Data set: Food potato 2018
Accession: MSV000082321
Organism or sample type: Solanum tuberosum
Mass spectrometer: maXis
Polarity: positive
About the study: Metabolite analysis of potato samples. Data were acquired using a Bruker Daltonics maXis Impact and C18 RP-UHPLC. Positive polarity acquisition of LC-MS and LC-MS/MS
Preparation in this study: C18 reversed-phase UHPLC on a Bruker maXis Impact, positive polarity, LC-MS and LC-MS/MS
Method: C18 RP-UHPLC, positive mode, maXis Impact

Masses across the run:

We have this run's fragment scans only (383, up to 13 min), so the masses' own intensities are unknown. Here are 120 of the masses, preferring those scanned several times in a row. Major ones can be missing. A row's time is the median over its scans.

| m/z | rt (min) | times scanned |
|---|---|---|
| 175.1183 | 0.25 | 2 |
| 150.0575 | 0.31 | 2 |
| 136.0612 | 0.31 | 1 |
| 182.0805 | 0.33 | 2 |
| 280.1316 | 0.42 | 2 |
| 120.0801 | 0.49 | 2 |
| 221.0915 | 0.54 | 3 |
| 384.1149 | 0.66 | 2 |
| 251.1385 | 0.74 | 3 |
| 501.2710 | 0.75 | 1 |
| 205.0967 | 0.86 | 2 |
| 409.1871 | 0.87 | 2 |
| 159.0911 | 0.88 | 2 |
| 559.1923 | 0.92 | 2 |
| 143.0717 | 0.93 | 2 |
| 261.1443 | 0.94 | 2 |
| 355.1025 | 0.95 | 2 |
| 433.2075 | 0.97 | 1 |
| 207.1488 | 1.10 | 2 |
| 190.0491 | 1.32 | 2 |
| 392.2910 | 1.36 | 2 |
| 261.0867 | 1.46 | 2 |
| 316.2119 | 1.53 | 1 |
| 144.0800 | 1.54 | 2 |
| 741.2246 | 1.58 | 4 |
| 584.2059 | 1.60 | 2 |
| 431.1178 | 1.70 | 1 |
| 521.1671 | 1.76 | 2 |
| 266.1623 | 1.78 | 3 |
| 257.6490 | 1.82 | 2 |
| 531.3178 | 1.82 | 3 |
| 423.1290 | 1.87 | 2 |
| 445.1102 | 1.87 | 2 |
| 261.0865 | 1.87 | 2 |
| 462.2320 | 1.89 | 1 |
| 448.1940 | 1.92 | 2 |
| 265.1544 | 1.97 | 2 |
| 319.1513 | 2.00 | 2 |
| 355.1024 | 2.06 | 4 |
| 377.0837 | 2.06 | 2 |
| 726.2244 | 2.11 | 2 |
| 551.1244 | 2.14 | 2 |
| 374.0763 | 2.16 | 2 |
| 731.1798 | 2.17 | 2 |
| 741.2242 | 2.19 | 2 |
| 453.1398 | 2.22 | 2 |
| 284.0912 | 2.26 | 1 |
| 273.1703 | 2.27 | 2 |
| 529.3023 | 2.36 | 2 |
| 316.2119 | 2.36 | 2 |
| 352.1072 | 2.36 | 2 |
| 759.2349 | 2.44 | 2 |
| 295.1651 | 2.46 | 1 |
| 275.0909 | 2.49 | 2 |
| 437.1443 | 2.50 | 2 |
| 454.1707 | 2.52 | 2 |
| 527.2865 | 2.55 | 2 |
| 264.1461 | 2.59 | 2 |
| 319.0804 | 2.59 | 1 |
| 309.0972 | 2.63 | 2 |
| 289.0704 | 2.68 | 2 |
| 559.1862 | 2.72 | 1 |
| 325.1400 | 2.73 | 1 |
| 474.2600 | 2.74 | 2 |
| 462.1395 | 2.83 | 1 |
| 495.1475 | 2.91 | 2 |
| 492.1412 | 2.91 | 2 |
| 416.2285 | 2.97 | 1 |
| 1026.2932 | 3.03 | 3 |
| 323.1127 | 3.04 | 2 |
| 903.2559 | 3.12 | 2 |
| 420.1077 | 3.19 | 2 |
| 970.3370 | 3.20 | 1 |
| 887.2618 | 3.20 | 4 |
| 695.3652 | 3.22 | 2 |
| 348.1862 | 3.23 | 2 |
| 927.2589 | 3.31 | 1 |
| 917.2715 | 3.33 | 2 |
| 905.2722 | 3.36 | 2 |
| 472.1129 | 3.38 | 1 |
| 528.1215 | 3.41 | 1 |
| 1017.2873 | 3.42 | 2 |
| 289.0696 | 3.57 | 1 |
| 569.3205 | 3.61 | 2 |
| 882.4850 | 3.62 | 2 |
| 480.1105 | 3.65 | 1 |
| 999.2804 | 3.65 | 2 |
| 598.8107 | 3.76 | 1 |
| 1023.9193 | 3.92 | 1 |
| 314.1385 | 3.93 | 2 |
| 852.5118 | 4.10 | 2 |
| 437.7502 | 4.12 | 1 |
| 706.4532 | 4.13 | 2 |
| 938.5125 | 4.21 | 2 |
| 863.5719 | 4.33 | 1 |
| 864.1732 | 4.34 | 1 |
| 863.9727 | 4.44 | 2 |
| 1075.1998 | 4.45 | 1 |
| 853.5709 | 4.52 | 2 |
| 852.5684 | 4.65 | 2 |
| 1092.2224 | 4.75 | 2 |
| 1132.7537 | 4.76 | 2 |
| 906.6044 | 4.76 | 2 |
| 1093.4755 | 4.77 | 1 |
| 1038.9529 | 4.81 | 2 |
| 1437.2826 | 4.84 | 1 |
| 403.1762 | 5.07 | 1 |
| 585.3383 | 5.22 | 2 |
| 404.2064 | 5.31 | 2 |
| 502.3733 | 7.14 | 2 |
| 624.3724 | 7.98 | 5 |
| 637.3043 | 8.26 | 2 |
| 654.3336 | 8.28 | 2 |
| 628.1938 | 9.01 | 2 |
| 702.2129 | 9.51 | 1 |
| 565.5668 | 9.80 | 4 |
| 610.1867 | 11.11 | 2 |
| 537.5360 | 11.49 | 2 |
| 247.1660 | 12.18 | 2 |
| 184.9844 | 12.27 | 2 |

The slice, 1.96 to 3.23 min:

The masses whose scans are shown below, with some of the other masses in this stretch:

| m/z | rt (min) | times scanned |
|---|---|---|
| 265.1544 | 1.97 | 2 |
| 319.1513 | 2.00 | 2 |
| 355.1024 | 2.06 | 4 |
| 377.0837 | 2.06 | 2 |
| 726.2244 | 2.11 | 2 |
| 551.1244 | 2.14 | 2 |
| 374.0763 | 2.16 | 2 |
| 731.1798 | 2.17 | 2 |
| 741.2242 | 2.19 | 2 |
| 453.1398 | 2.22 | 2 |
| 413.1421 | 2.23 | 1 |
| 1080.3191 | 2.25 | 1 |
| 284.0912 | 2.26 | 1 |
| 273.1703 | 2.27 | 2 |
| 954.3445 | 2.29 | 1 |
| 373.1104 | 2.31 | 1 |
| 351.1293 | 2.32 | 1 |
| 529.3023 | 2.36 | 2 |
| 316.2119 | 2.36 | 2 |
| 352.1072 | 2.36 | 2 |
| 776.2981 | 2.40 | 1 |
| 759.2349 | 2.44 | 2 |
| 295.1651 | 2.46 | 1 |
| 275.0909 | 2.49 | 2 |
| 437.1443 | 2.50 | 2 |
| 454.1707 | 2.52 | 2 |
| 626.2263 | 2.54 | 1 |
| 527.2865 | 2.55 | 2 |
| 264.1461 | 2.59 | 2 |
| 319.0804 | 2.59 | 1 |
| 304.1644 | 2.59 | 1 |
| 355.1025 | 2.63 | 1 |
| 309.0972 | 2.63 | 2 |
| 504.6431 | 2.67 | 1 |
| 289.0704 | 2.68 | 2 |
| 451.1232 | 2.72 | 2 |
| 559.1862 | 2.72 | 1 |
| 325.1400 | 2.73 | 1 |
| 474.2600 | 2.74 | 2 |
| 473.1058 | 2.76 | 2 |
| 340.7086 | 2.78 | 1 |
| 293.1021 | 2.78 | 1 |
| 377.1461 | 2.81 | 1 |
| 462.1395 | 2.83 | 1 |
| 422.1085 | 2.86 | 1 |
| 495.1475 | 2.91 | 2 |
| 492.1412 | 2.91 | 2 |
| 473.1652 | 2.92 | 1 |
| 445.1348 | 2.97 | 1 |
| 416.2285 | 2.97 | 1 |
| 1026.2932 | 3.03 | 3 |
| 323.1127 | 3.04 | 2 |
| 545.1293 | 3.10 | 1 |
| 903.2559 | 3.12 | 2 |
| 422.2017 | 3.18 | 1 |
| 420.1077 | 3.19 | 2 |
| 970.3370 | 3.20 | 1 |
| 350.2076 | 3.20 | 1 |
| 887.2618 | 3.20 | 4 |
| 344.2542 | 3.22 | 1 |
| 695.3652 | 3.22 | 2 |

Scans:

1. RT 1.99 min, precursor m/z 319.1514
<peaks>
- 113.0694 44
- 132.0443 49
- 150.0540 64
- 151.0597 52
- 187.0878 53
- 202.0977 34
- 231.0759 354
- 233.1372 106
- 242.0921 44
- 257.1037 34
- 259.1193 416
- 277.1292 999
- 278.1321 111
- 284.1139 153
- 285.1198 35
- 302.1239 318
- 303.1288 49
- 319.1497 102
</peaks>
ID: Ion formula probably C14H19N6O3+. A better scan would help confirm this.
Peak formulas, by exact mass:
319.1497 precursor
302.1239 C14H16N5O3+ (NH3 lost)
284.1139 C14H14N5O2+ (H2O + NH3 lost)
277.1292 C13H17N4O3+ (CH2N2 lost)
259.1193 C13H15N4O2+ (CH4N2O lost)
242.0921 C13H12N3O2+ (CH7N3O lost)
233.1372 C12H17N4O+ (C2H2N2O2 lost)
231.0759 C12H11N2O3+ (C2H8N4 lost)
151.0597 C6H7N4O+
150.0540 C8H8NO2+
132.0443 C8H6NO+

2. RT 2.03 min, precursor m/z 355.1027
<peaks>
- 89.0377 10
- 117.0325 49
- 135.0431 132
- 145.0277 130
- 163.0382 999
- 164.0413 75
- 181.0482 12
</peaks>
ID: C16H18O9, seen as [M+H]+. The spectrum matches Chlorogenic Acid, O=C(C=Cc1ccc(O)c(O)c1)OC1CC(O)(C(=O)O)CC(O)C1O (MSI level 2). The spectrum does not separate it from Cryptochlorogenic acid (O=C(C=Cc1ccc(O)c(O)c1)OC1C(O)CC(O)(C(=O)O)CC1O).
Peak formulas, by exact mass:
163.0382 C9H7O3+
145.0277 C9H5O2+
135.0431 C8H7O2+
117.0325 C8H5O+
89.0377 C7H5+

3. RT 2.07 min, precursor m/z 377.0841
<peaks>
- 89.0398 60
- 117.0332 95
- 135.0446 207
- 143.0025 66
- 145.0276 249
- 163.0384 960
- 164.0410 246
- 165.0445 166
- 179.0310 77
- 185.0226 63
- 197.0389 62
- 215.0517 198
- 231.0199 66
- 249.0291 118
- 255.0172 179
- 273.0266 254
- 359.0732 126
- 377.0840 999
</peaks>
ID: Comes out with scan 2, and together they fit one molecule, C16H18O9, as [M+H]+ there and [M+Na]+ here. Tentatively Chlorogenic Acid, O=C(C=Cc1ccc(O)c(O)c1)OC1CC(O)(C(=O)O)CC(O)C1O (C16H18O9, [M+Na]+).
Candidates for C16H18O9 [M+Na]+, with the chance of each:
0.55 Chlorogenic Acid, O=C(C=Cc1ccc(O)c(O)c1)OC1CC(O)(C(=O)O)CC(O)C1O
0.13 Cryptochlorogenic acid, O=C(C=Cc1ccc(O)c(O)c1)OC1C(O)CC(O)(C(=O)O)CC1O
0.05 1-Caffeoylquinic acid, O=C(C=Cc1ccc(O)c(O)c1)OC1(C(=O)O)CC(O)C(O)C(O)C1
0.27 other
Peak formulas, by exact mass:
377.0840 precursor
359.0732 C16H16NaO8+ (H2O lost)
215.0517 C7H12NaO6+
179.0310 C7H8NaO4+
163.0384 C9H7O3+
145.0276 C9H5O2+
135.0446 C8H7O2+
117.0332 C8H5O+

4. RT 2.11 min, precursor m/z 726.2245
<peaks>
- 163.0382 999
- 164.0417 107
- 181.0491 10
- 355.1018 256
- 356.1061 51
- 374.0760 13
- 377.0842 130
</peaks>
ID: Elutes with scan 2, and the two masses fit one molecule, C16H18O9, as [M+H]+ there and [2M+NH4]+ here. [2M+NH4]+ of C16H18O9; a weak lead is Chlorogenic Acid, O=C(C=Cc1ccc(O)c(O)c1)OC1CC(O)(C(=O)O)CC(O)C1O or something close to it. Another ion of the same compound would help confirm this.
Peak formulas, by exact mass:
377.0842 C18H17O9+
355.1018 C16H19O9+
163.0382 C9H7O3+

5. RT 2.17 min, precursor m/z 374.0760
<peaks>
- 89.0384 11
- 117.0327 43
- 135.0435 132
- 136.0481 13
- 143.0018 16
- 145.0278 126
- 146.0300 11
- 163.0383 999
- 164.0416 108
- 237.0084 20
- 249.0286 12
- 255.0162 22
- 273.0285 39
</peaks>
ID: No annotation.

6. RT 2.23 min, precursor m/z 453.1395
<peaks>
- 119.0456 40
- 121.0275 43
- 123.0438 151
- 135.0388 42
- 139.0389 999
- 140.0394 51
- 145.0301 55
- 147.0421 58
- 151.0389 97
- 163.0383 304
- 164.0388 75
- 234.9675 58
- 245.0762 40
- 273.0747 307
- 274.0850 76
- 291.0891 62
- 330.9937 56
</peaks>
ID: Ion C21H25O11+, likely [M+H]+ of C21H24O11; structure open.
Peak formulas, by exact mass:
273.0747 C15H13O5+
163.0383 C9H7O3+
151.0389 C8H7O3+
147.0421 C9H7O2+
139.0389 C7H7O3+
123.0438 C7H7O2+
121.0275 C7H5O2+

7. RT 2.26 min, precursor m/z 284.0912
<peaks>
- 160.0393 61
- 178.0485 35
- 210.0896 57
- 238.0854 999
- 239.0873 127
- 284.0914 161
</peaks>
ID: Ion C16H14NO4+, likely [M+H]+ of C16H13NO4; structure open.
Peak formulas, by exact mass:
284.0914 precursor
238.0854 C15H12NO2+ (CH2O2 lost)
210.0896 C14H12NO+ (C2H2O3 lost)
160.0393 C9H6NO2+

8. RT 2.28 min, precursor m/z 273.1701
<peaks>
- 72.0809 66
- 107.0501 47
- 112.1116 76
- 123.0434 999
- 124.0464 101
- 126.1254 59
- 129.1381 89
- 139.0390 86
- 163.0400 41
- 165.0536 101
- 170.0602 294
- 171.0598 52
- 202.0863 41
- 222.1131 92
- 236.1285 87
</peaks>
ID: Formula candidates: C15H21N4O+ 0.45. Small ions: 129.1381 C7H17N2+, 112.1116 C7H14N+, 72.0809 C4H10N+.

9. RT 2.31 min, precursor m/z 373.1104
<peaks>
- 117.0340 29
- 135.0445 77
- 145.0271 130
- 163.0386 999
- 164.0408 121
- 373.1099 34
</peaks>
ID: Unknown.

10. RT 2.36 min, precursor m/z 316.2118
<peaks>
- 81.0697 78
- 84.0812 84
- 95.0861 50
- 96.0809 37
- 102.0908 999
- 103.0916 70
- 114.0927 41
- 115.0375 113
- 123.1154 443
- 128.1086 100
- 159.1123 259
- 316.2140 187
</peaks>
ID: Ion C16H30NO5+, likely [M+H]+ of C16H29NO5; structure open. Likely class: Fatty Acyls.
Candidates for C16H29NO5 [M+H]+, with the chance of each:
0.11 COC(=O)CCC(=O)OCCN1C(C)(C)CC(O)CC1(C)C
0.03 CC1(C)CC(OC(=O)CCCC(=O)O)CC(C)(C)N1CCO (in silico)
0.03 COC(=O)CCC(=O)OC1CC(C)(C)N(CCO)C(C)(C)C1 (in silico)
0.83 other
Peak formulas, by exact mass:
316.2140 precursor
123.1154 C9H15+
115.0375 C5H7O3+
102.0908 C5H12NO+
95.0861 C7H11+
84.0812 C5H10N+
81.0697 C6H9+

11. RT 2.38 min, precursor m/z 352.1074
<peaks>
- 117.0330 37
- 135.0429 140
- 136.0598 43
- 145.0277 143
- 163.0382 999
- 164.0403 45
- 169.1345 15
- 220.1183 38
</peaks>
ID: Unknown.

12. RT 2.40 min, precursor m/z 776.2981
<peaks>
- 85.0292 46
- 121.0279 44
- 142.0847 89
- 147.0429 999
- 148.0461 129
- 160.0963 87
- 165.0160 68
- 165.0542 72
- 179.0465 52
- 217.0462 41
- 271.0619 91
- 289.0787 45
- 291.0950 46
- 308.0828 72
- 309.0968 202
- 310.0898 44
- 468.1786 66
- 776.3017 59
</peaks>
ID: The ion is C34H50NO19+.
Peak formulas, by exact mass:
776.3017 precursor
310.0898 C14H16NO7+
309.0968 C15H17O7+
308.0828 C7H18NO12+
165.0542 C9H9O3+
160.0963 C7H14NO3+
147.0429 C9H7O2+
142.0847 C7H12NO2+
121.0279 C7H5O2+
85.0292 C4H5O2+

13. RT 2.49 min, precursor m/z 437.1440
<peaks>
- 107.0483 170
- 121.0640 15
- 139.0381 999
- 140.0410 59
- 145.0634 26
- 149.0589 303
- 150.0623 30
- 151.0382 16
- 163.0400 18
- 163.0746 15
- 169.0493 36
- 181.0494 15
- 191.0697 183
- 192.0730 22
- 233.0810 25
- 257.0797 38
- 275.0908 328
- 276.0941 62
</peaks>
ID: C21H24O10, [M+H]+, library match (level 2). SMILES O(c1cc(O)c2c(c1)OC(c1ccc(O)cc1)C(O)C2)C1OC(CO)C(O)C(O)C1O No standard was run, so an isomer is possible.
Peak formulas, by exact mass:
275.0908 C15H15O5+
257.0797 C15H13O4+
233.0810 C13H13O4+
191.0697 C11H11O3+
181.0494 C9H9O4+
169.0493 C8H9O4+
163.0746 C10H11O2+
151.0382 C8H7O3+
149.0589 C9H9O2+
145.0634 C10H9O+
139.0381 C7H7O3+
121.0640 C8H9O+
107.0483 C7H7O+

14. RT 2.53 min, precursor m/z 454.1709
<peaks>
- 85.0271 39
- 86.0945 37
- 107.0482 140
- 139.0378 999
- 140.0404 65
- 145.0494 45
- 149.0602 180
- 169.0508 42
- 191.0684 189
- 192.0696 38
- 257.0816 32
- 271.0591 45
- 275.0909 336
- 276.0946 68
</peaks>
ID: Comes out with scan 13, and together they fit one molecule, C21H24O10, as [M+H]+ there and [M+NH4]+ here. Likely OCC1OC(Oc2cc(O)c3c(c2)OC(c2ccc(O)cc2)C(O)C3)C(O)C(O)C1O or a close isomer (C21H24O10, [M+NH4]+). Likely class: Flavonoids.
Candidates for C21H24O10 [M+NH4]+, with the chance of each:
0.24 OCC1OC(Oc2cc(O)c3c(c2)OC(c2ccc(O)cc2)C(O)C3)C(O)C(O)C1O
0.04 O=C(Cc1ccc(O)cc1)Cc1c(O)cc(O)cc1OC1OC(CO)C(O)C(O)C1O
0.72 other
Peak formulas, by exact mass:
275.0909 C15H15O5+
191.0684 C11H11O3+
149.0602 C9H9O2+
145.0494 C6H9O4+
139.0378 C7H7O3+
107.0482 C7H7O+

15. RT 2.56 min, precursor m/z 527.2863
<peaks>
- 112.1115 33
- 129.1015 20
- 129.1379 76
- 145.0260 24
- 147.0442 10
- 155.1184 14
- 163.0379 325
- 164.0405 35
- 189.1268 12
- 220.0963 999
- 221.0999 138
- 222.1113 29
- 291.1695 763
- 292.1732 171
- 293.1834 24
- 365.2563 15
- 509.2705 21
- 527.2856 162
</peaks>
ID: Tentatively O=C(C=Cc1ccc(O)c(O)c1)NCCCNCCCCNCCCNC(=O)C=Cc1ccc(O)c(O)c1 (C28H38N4O6, [M+H]+).
Candidates for C28H38N4O6 [M+H]+, with the chance of each:
0.64 O=C(C=Cc1ccc(O)c(O)c1)NCCCNCCCCNCCCNC(=O)C=Cc1ccc(O)c(O)c1
0.04 NCCCNCCCCN(CCCNC(=O)C=Cc1ccc(O)c(O)c1)C(=O)C=Cc1ccc(O)c(O)c1
0.04 NCCCN(CCCCN(CCCN)C(=O)C=Cc1ccc(O)c(O)c1)C(=O)C=Cc1ccc(O)c(O)c1
0.28 other
Peak formulas, by exact mass:
527.2856 precursor
291.1695 C16H23N2O3+
220.0963 C12H14NO3+
163.0379 C9H7O3+
129.1379 C7H17N2+

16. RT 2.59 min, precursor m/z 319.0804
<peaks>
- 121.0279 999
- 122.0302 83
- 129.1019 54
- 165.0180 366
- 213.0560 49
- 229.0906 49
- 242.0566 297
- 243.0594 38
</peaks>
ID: Ion C16H15O7+, likely [M+H]+ of C16H14O7; structure open.
Peak formulas, by exact mass:
165.0180 C8H5O4+
121.0279 C7H5O2+

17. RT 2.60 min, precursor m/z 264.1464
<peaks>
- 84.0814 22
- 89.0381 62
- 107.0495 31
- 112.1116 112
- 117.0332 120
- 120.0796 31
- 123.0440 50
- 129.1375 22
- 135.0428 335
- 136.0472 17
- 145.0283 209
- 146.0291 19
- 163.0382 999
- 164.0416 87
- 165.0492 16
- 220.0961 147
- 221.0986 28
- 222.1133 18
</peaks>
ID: Small ions: 112.1116 C7H14N+, 89.0381 C7H5+.

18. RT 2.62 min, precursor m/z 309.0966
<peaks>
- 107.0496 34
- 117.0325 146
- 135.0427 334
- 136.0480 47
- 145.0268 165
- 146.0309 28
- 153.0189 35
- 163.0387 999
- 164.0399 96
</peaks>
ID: The ion is C15H17O7+.
Peak formulas, by exact mass:
163.0387 C9H7O3+
145.0268 C9H5O2+
135.0427 C8H7O2+
117.0325 C8H5O+

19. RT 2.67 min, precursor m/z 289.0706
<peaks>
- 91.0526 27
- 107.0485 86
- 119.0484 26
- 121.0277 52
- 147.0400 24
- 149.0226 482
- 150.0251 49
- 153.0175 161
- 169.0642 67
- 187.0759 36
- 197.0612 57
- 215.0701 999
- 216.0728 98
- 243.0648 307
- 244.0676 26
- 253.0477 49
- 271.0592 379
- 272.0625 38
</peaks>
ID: Likely Dihydrokaempferol, O=C1c2c(O)cc(O)cc2OC(c2ccc(O)cc2)C1O or a close isomer (C15H12O6, [M+H]+).
Peak formulas, by exact mass:
271.0592 C15H11O5+ (H2O lost)
253.0477 C15H9O4+ (2 H2O lost)
243.0648 C14H11O4+ (CH2O2 lost)
215.0701 C13H11O3+ (C2H2O3 lost)
169.0642 C12H9O+
153.0175 C7H5O4+
149.0226 C8H5O3+
121.0277 C7H5O2+
107.0485 C7H7O+

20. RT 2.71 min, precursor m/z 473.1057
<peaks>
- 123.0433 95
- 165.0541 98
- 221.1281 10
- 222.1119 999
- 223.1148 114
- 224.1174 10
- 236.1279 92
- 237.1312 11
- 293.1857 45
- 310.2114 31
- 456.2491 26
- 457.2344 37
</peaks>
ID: Ion formula probably C21H22NaO11+. Another ion of the same compound would help confirm this.

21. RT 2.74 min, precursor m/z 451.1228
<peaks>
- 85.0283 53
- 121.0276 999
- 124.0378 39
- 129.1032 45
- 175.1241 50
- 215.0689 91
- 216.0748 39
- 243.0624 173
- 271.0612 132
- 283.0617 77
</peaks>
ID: Ion formula probably C21H23O11+.
Peak formulas, by exact mass:
243.0624 C14H11O4+
215.0689 C13H11O3+
121.0276 C7H5O2+
85.0283 C4H5O2+

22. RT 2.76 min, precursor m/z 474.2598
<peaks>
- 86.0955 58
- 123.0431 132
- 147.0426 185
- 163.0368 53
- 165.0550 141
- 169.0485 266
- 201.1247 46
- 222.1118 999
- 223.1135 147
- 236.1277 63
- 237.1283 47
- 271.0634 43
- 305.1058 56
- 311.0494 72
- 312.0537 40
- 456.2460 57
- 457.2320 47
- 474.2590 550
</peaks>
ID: Likely Di-dihydrocaffeoyl spermidine, O=C(CCc1ccc(O)c(O)c1)NCCCCNCCCNC(=O)CCc1ccc(O)c(O)c1 (C25H35N3O6, [M+H]+). Likely class: Phenols.
Candidates for C25H35N3O6 [M+H]+, with the chance of each:
0.74 Di-dihydrocaffeoyl spermidine, O=C(CCc1ccc(O)c(O)c1)NCCCCNCCCNC(=O)CCc1ccc(O)c(O)c1
0.06 NCCCCN(CCCNC(=O)CCc1ccc(O)c(O)c1)C(=O)CCc1ccc(O)c(O)c1
0.03 NCCCNCCCCN(C(=O)CCc1ccc(O)c(O)c1)C(=O)CCc1ccc(O)c(O)c1
0.03 NCCCN(CCCCNC(=O)CCc1ccc(O)c(O)c1)C(=O)CCc1ccc(O)c(O)c1
0.14 other
Peak formulas, by exact mass:
474.2590 precursor
457.2320 C25H33N2O6+ (NH3 lost)
456.2460 C25H34N3O5+ (H2O lost)
236.1277 C13H18NO3+ (piece *CCCCNC(=O)CCc1ccc(O)c(O)c1)
222.1118 C12H16NO3+ (piece *CCCNC(=O)CCc1ccc(O)c(O)c1)
169.0485 C8H9O4+
165.0550 C9H9O3+ (piece *C(=O)CCc1ccc(O)c(O)c1)
147.0426 C9H7O2+
123.0431 C7H7O2+ (piece *Cc1ccc(O)c(O)c1)
86.0955 C5H12N+

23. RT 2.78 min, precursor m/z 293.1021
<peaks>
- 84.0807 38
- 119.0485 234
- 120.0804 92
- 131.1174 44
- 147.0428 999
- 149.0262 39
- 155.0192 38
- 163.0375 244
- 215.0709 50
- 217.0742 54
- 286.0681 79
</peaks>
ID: The ion is C15H17O6+.
Peak formulas, by exact mass:
215.0709 C13H11O3+ (C2H6O3 lost)
163.0375 C9H7O3+
147.0428 C9H7O2+
119.0485 C8H7O+

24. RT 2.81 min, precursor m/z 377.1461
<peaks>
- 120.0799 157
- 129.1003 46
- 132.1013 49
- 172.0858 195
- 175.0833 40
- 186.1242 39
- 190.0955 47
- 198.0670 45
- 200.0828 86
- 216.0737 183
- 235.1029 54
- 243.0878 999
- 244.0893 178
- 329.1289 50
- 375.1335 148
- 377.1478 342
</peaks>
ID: Tentative: Riboflavin (C17H20N4O6, [M+H]+), C(O)(C(O)CO)C(O)Cn1c2nc(=O)nc(O)c-2nc2cc(C)c(C)cc21, or a close isomer.
Peak formulas, by exact mass:
377.1478 precursor
190.0955 C10H12N3O+
172.0858 C10H10N3+

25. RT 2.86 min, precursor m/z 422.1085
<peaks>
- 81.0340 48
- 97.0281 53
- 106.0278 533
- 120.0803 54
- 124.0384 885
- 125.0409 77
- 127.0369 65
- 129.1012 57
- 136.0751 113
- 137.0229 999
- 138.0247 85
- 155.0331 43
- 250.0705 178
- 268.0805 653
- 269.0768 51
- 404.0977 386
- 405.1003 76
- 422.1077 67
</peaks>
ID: Ion C19H20NO10+, likely [M+H]+ of C19H19NO10; structure open.
Peak formulas, by exact mass:
422.1077 precursor
404.0977 C19H18NO9+ (H2O lost)
268.0805 C12H14NO6+
250.0705 C12H12NO5+
155.0331 C7H7O4+
137.0229 C7H5O3+
136.0751 C8H10NO+
124.0384 C6H6NO2+
120.0803 C8H10N+
106.0278 C6H4NO+
97.0281 C5H5O2+
81.0340 C5H5O+

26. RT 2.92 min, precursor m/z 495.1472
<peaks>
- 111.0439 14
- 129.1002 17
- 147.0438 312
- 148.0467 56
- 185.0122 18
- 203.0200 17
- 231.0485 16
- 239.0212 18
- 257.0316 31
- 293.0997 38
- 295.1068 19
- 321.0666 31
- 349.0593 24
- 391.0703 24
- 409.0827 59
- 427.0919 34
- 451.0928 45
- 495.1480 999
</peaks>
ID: Ion C21H28NaO12+, likely [M+Na]+ of C21H28O12; structure open. Another ion of the same compound would help confirm this.
Peak formulas, by exact mass:
495.1480 precursor
231.0485 C9H11O7+
147.0438 C9H7O2+
111.0439 C6H7O2+

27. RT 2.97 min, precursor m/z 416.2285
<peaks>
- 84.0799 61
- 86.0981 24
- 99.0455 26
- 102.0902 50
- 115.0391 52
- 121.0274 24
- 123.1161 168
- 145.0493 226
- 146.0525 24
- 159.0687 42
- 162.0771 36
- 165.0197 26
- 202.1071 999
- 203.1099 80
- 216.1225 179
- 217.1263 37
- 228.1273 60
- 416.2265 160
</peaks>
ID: Ion C20H34NO8+, likely [M+H]+ of C20H33NO8; structure open.
Peak formulas, by exact mass:
416.2265 precursor
216.1225 C10H18NO4+
202.1071 C9H16NO4+
145.0493 C6H9O4+
123.1161 C9H15+
115.0391 C5H7O3+
102.0902 C5H12NO+
84.0799 C5H10N+

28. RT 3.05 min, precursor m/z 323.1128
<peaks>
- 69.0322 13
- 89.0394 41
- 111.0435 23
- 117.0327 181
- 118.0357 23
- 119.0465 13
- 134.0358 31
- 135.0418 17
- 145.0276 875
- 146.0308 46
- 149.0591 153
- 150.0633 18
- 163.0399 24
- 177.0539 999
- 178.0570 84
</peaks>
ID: [M+H-H2O]+ of C16H20O8; a weak lead is COc1cc(C=CC(=O)OC2C(C)OC(O)C(O)C2O)ccc1O or something close to it.
Candidates for C16H20O8 [M+H-H2O]+, with the chance of each:
0.40 COc1cc(C=CC(=O)OC2C(C)OC(O)C(O)C2O)ccc1O
0.06 COc1cc(C=CC(=O)OC2C(O)C(C)OC(O)C2O)ccc1O
0.06 COc1cc(C=CC(=O)OC2C(O)OC(C)C(O)C2O)ccc1O
0.48 other
Peak formulas, by exact mass:
177.0539 C10H9O3+
149.0591 C9H9O2+
145.0276 C9H5O2+
117.0327 C8H5O+
89.0394 C7H5+

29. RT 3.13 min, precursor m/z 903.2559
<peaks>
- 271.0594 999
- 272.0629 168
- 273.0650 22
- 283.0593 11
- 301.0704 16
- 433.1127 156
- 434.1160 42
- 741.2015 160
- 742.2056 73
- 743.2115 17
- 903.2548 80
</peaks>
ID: Ion C42H47O22+, likely [M]+ of C42H47O22; structure open. Likely class: Flavonoids.
Candidates, with the chance of each:
0.05 O=C(C=Cc1ccc(O)cc1)OCC1OC(Oc2cc3c(OC4OC(CO)C(O)C(O)C4O)cc(=O)cc-3oc2-c2ccc(O)cc2)C(OC2OC(CO)C(O)C(O)C2O)C(O)C1O as [M+H]+
0.05 O=C(C=Cc1ccc(O)cc1)OCC1OC(OC2C(Oc3cc4c(OC5OC(CO)C(O)C(O)C5O)cc(O)cc4[o+]c3-c3ccc(O)cc3)OC(CO)C(O)C2O)C(O)C(O)C1O as [M]+
0.90 other
Peak formulas, by exact mass:
903.2548 precursor
741.2015 C36H37O17+
433.1127 C21H21O10+
271.0594 C15H11O5+

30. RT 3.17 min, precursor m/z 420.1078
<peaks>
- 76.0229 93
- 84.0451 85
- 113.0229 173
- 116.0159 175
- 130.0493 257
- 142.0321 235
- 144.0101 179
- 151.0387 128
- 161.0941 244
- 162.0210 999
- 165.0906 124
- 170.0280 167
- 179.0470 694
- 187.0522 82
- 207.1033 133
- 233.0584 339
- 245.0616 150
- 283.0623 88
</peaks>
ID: Ion C15H22N3O9S+, likely [M+H]+ of C15H21N3O9S; structure open.
Peak formulas, by exact mass:
283.0623 C13H15O5S+
233.0584 C8H13N2O4S+
207.1033 C9H19O3S+
170.0280 C3H8NO7+
165.0906 C10H13O2+
162.0210 C5H8NO3S+
151.0387 C8H7O3+
144.0101 C5H6NO2S+
142.0321 C6H8NOS+
130.0493 C5H8NO3+
116.0159 C4H6NOS+
113.0229 C5H5O3+
84.0451 C4H6NO+

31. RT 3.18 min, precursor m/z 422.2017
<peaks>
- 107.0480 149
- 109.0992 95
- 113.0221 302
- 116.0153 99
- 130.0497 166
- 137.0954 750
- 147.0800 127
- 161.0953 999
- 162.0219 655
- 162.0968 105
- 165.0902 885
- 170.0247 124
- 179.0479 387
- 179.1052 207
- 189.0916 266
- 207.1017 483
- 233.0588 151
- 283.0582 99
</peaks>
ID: Ion C18H32NO10+, likely [M+NH4]+ of C18H28O10; structure open.
Candidates for C18H28O10 [M+NH4]+, with the chance of each:
0.09 CC(=CC=CCC(C)C(O)CC(=O)O)C(=O)OC1OC(CO)C(O)C(O)C1O
0.06 CC(=CC=CCC(C)C(CC(=O)O)OC1OC(CO)C(O)C(O)C1O)C(=O)O
0.85 other
Peak formulas, by exact mass:
207.1017 C12H15O3+
189.0916 C12H13O2+
179.1052 C11H15O2+
179.0479 C13H7O+
165.0902 C10H13O2+
161.0953 C11H13O+
147.0800 C10H11O+
137.0954 C9H13O+
113.0221 C5H5O3+
107.0480 C7H7O+

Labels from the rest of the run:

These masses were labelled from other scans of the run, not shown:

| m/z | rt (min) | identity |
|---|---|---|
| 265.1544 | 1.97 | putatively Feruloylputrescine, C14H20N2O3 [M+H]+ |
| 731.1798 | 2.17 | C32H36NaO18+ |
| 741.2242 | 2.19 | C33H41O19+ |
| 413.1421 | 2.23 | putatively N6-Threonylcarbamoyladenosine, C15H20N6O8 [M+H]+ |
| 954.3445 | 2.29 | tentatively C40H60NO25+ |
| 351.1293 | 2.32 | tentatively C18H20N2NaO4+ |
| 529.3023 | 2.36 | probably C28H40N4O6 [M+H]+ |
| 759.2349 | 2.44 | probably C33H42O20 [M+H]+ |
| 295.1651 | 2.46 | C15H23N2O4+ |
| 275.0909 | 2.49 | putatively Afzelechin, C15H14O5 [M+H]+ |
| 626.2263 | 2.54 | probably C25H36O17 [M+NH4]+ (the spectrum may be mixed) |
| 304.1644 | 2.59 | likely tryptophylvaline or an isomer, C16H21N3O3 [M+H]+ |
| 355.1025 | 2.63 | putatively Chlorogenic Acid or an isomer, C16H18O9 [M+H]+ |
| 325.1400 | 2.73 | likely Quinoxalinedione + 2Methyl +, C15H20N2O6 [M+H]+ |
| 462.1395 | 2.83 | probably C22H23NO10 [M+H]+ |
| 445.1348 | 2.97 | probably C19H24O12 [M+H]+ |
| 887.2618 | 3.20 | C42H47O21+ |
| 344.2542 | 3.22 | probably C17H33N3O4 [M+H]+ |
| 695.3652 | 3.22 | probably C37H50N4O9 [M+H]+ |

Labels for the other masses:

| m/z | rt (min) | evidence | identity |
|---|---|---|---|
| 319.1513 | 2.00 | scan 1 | tentatively C14H19N6O3+ |
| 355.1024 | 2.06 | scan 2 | putatively Chlorogenic Acid or an isomer, C16H18O9 [M+H]+ |
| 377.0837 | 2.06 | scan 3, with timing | probably [M+Na]+ of the molecule that gives 355.1024 (putatively Chlorogenic Acid or an isomer) |
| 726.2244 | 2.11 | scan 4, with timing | probably [2M+NH4]+ of the molecule that gives 355.1024 (putatively Chlorogenic Acid or an isomer) |
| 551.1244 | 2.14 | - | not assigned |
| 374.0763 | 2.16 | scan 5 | not assigned |
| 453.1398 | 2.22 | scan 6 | probably C21H24O11 [M+H]+ |
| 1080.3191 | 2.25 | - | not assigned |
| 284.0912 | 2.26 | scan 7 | probably C16H13NO4 [M+H]+ |
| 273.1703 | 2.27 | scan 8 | not assigned |
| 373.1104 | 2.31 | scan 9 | not assigned |
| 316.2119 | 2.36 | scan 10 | probably C16H29NO5 [M+H]+ |
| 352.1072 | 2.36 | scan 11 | not assigned |
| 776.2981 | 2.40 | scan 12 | C34H50NO19+ |
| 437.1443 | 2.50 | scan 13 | putatively OCC1OC(Oc2cc(O)c3c(c2)OC(c2ccc(O)cc2)C(O)C3)C(O)C(O)C1O or an isomer, C21H24O10 [M+H]+ |
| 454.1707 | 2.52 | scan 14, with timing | probably [M+NH4]+ of the molecule that gives 437.1443 (C21H24O10) |
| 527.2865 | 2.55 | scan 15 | tentatively O=C(C=Cc1ccc(O)c(O)c1)NCCCNCCCCNCCCNC(=O)C=Cc1ccc(O)c(O)c1, C28H38N4O6 [M+H]+ |
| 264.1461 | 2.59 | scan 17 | not assigned |
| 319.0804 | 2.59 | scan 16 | probably C16H14O7 [M+H]+ |
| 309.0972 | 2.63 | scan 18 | C15H17O7+ |
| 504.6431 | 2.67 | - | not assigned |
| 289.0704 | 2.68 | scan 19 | likely Dihydrokaempferol or an isomer, C15H12O6 [M+H]+ |
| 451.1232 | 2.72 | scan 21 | tentatively C21H23O11+ |
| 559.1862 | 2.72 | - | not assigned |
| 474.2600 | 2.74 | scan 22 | likely Di-dihydrocaffeoyl spermidine, C25H35N3O6 [M+H]+ |
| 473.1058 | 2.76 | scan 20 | tentatively C21H22NaO11+ |
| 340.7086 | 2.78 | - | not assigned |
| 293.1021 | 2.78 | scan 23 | C15H17O6+ |
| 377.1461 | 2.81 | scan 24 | tentatively Riboflavin or an isomer, C17H20N4O6 [M+H]+ |
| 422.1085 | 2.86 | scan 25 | probably C19H19NO10 [M+H]+ |
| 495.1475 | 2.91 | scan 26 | probably C21H28O12 [M+Na]+ |
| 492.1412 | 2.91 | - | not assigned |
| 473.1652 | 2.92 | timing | probably [M+H]+ of the molecule that gives 495.1475 (C21H28O12) |
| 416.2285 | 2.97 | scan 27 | probably C20H33NO8 [M+H]+ |
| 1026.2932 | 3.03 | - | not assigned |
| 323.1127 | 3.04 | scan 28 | tentatively COc1cc(C=CC(=O)OC2C(C)OC(O)C(O)C2O)ccc1O or an isomer, C16H20O8 [M+H-H2O]+ |
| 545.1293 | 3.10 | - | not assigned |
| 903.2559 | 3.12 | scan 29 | probably C42H47O22 [M]+ |
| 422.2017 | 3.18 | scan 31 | probably C18H28O10 [M+NH4]+ |
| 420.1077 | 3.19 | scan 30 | probably C15H21N3O9S [M+H]+ |
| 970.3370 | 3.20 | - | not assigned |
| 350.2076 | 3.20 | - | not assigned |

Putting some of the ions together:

- At 2.06 min, 3 masses probably come from one molecule, putatively Chlorogenic Acid or an isomer (C16H18O9): 355.1024 [M+H]+, 377.0837 [M+Na]+ and 726.2244 [2M+NH4]+.
- At 2.50 min, 2 masses probably come from one molecule, putatively OCC1OC(Oc2cc(O)c3c(c2)OC(c2ccc(O)cc2)C(O)C3)C(O)C(O)C1O or an isomer (C21H24O10): 437.1443 [M+H]+ and 454.1707 [M+NH4]+.
- At 2.91 min, 2 masses probably come from one molecule, C21H28O12: 495.1475 [M+Na]+ and 473.1652 [M+H]+.